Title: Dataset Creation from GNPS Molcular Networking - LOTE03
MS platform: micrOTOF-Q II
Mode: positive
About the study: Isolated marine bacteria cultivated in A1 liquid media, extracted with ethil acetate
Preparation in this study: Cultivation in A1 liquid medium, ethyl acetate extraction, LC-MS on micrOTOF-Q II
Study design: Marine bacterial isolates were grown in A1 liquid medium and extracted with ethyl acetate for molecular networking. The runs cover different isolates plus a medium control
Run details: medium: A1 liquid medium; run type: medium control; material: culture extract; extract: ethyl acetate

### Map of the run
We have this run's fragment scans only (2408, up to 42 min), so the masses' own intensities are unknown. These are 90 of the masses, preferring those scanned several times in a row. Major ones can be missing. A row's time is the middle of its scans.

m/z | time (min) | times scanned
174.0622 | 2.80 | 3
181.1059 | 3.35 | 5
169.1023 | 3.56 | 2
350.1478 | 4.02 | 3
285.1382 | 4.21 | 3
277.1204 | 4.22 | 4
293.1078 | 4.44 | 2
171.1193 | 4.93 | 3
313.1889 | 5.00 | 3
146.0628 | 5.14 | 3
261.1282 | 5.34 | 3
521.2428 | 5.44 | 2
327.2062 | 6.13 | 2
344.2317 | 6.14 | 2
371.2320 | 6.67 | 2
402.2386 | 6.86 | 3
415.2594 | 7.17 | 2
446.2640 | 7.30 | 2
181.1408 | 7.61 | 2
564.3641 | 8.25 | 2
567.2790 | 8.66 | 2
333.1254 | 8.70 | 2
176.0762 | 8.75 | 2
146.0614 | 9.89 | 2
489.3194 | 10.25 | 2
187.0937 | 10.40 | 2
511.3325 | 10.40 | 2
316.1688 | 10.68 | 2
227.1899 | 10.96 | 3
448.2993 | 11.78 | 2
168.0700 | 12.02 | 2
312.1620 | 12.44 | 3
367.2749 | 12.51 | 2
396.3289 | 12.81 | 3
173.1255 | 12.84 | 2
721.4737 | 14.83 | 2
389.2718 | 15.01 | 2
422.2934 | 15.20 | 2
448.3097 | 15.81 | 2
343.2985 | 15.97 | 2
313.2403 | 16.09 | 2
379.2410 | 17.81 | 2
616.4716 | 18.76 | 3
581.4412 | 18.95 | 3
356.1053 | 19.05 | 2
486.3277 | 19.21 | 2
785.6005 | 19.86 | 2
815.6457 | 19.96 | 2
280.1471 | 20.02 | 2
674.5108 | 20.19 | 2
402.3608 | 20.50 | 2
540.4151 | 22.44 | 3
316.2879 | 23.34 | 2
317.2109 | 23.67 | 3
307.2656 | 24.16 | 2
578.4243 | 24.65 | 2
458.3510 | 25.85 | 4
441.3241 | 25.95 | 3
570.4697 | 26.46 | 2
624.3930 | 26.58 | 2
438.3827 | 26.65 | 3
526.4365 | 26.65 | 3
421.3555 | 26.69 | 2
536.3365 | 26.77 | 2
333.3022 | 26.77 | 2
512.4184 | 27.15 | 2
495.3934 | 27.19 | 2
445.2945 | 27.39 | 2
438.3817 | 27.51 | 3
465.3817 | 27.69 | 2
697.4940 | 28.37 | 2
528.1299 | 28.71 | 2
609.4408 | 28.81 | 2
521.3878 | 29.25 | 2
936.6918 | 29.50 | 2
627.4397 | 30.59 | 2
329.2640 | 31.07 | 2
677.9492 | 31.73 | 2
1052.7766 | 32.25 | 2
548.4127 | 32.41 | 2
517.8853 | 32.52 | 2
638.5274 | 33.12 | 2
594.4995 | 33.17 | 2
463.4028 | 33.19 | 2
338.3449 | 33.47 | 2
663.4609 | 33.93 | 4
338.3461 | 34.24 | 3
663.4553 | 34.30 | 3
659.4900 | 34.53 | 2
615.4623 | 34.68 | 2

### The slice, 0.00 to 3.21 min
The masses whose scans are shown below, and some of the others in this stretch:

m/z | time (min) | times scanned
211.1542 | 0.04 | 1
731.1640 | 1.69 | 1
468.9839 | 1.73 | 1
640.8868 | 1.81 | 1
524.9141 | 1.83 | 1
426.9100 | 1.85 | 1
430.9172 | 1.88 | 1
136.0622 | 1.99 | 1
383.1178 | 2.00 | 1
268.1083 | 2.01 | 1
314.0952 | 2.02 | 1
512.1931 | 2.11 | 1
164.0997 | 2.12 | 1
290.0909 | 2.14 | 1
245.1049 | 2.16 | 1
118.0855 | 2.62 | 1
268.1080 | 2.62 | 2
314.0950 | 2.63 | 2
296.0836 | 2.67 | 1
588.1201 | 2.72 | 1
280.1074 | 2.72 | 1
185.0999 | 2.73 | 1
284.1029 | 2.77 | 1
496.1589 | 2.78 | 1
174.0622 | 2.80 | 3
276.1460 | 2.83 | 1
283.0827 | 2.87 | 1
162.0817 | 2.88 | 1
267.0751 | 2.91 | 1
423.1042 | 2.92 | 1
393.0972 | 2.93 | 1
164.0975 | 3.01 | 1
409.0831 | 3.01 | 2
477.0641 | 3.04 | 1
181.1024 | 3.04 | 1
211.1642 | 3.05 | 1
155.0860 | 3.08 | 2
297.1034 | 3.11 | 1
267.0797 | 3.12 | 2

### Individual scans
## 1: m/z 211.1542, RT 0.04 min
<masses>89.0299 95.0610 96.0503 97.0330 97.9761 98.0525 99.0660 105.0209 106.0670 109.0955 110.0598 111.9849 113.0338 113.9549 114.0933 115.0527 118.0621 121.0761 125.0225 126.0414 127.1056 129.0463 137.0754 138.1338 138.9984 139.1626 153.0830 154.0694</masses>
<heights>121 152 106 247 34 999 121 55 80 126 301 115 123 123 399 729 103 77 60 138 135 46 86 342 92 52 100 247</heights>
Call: Low-mass fragments fit 121.0761 C7H9N2+, 99.0660 C3H7N4+, 95.0610 C5H7N2+.

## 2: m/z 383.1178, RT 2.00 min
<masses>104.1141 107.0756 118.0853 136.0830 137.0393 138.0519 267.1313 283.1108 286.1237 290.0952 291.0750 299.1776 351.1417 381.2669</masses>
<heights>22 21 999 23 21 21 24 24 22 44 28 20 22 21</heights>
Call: Formula candidates: C20H20N2O4P+, score 0.18. Low-mass fragments fit 118.0853 C5H12NO2+.

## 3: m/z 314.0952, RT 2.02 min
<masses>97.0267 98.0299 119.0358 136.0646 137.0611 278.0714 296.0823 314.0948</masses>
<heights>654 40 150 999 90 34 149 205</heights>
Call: C11H16N5O4S+; most likely C11H15N5O4S as [M+H]+. No structure assigned. Estimated probability 0.97. Class: 5'-deoxyribonucleosides.
Fragment ions:
- 97.0267 = C3H3N3O+•
- 119.0358 = C5H3N4+
- 137.0611 = C8H9O2+
- 296.0823 = C11H14N5O3S+
- 314.0948 = C11H16N5O4S+ (precursor)

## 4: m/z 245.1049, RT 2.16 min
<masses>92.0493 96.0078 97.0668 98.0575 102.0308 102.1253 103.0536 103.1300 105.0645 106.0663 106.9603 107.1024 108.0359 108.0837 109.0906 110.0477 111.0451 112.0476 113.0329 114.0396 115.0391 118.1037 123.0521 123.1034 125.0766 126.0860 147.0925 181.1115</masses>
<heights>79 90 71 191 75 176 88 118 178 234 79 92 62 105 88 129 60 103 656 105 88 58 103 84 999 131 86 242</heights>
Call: Low-mass fragments fit 111.0451 C6H7O2+, 106.0663 C7H8N+, 96.0078 C4H2NO2+, 92.0493 C6H6N+.

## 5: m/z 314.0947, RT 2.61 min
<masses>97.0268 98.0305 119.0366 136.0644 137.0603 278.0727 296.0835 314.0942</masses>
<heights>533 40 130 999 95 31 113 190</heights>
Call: C11H16N5O4S+; most likely C11H15N5O4S as [M+H]+. No structure assigned. Estimated probability 0.96. Class: 5'-deoxyribonucleosides.
Fragment ions:
- 97.0268 = C3H3N3O+•
- 137.0603 = C8H9O2+
- 296.0835 = C11H14N5O3S+
- 314.0942 = C11H16N5O4S+ (precursor)

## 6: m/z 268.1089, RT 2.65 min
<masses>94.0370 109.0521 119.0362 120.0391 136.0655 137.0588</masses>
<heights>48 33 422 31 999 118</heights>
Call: C10H14N5O4+; most likely C10H13N5O4 as [M+H]+. No structure assigned. Some main peaks are unassigned, so the spectrum may be mixed.

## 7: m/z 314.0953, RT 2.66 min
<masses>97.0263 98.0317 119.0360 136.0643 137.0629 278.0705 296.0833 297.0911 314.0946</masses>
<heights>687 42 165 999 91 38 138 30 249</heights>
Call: C11H16N5O4S+; most likely C11H15N5O4S as [M+H]+. No structure assigned. Estimated probability 0.97. Class: 5'-deoxyribonucleosides.
Fragment ions:
- 97.0263 = C3H3N3O+•
- 119.0360 = C5H3N4+
- 137.0629 = C5H13O2S+
- 296.0833 = C11H14N5O3S+
- 314.0946 = C11H16N5O4S+ (precursor)

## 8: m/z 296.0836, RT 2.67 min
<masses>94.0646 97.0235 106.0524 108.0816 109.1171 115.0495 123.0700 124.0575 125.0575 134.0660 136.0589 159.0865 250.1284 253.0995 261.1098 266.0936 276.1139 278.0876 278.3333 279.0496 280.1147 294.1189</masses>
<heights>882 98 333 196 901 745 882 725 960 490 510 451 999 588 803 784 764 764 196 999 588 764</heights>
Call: Ion formula C11H14N5O3S+; adduct and structure open. Another ion of the same compound would help confirm this.

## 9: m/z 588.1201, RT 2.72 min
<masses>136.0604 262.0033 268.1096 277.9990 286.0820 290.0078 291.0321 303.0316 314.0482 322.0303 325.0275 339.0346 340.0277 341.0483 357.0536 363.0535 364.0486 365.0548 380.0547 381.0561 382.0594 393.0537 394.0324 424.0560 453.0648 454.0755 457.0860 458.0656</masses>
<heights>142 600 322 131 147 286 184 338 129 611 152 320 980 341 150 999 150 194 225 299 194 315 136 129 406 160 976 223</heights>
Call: Formula candidates: C27H26NO12S+, score 0.18.

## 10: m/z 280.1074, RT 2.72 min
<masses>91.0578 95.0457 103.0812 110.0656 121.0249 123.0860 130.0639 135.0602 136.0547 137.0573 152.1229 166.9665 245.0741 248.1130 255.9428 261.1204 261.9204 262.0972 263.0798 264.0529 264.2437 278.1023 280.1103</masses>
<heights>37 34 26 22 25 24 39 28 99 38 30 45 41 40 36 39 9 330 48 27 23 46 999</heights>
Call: Formula candidates: C14H15N3NaO2+, score 0.08. Precursor loses NH3 to 263.0798.

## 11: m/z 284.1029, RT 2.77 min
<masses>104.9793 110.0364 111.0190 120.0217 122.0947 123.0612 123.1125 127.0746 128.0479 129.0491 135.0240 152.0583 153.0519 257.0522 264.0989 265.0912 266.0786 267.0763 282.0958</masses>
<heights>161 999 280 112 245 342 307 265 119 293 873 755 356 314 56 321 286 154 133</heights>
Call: Formula candidates: C13H15N3NaO3+, score 0.13. Precursor loses C5H8O4 to 152.0583.

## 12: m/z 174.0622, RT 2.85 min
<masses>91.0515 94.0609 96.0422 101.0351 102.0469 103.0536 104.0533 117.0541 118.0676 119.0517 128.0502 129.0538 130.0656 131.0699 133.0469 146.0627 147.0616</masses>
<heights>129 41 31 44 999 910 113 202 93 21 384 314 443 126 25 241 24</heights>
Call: Low-mass fragments fit 117.0541 C5H9O3+.

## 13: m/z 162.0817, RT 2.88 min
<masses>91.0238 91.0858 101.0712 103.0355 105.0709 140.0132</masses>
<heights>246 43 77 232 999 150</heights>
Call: Low-mass fragments fit 105.0709 C8H9+, 101.0712 C4H9N2O+.

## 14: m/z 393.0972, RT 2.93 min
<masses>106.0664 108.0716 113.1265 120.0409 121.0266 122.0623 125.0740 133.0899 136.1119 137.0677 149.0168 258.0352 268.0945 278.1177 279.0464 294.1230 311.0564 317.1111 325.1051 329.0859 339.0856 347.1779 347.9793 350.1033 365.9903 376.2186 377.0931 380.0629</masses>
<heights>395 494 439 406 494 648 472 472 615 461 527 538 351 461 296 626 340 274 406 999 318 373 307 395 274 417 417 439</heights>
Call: Low-mass fragments fit 136.1119 C9H14N+, 106.0664 C7H8N+.

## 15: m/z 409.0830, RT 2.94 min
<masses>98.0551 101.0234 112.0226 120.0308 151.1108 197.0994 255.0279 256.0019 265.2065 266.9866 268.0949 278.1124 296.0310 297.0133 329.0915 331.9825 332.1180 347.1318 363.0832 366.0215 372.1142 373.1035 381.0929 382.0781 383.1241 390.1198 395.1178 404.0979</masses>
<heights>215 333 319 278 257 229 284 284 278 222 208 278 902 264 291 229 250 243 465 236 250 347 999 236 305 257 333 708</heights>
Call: Precursor loses HCl to 373.1035. Low-mass fragments fit 101.0234 C4H5O3+.

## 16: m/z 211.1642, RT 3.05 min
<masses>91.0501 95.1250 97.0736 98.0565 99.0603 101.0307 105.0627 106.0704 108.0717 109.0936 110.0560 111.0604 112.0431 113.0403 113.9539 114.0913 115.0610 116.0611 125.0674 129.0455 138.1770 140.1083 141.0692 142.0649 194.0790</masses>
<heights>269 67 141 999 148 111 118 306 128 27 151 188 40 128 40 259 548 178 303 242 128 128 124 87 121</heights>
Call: Unassigned.

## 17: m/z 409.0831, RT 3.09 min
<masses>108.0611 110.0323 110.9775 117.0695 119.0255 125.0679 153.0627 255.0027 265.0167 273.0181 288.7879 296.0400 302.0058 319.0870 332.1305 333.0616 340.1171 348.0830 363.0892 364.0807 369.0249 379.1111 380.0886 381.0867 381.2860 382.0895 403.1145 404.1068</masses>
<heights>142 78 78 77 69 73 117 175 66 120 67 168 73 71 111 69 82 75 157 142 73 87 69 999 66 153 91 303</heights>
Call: Precursor loses CO to 381.0867. Low-mass fragments fit 117.0695 C9H9+.

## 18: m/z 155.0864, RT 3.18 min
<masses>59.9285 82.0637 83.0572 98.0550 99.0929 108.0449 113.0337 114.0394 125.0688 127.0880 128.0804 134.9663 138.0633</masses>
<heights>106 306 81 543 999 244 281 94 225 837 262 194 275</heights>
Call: Unassigned.

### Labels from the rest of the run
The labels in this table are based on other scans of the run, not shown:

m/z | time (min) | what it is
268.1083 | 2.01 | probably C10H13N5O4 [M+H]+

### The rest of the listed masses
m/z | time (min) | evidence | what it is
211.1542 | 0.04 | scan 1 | unlabelled
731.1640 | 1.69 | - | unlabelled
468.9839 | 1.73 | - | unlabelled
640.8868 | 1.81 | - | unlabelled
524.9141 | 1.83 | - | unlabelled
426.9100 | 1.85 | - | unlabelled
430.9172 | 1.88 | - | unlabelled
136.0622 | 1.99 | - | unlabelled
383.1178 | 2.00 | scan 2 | unlabelled
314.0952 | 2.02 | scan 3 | probably C11H15N5O4S [M+H]+
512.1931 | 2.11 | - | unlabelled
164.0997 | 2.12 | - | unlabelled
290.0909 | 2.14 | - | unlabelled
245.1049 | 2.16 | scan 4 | unlabelled
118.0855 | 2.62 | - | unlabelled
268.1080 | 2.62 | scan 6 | probably C10H13N5O4 [M+H]+ (the spectrum may be mixed)
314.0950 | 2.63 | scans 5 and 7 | probably C11H15N5O4S [M+H]+
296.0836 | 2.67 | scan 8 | probably C11H14N5O3S+
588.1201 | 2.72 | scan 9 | unlabelled
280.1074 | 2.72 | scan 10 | unlabelled
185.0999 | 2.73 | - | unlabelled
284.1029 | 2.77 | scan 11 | unlabelled
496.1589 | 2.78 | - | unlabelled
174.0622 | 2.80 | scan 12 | unlabelled
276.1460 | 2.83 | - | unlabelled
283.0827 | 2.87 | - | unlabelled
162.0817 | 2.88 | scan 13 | unlabelled
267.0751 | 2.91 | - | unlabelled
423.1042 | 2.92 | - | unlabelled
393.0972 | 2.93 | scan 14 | unlabelled
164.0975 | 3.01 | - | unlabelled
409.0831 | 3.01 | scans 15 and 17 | unlabelled
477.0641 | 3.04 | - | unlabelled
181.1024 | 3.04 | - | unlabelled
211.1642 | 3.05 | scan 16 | unlabelled
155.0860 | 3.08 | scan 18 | unlabelled
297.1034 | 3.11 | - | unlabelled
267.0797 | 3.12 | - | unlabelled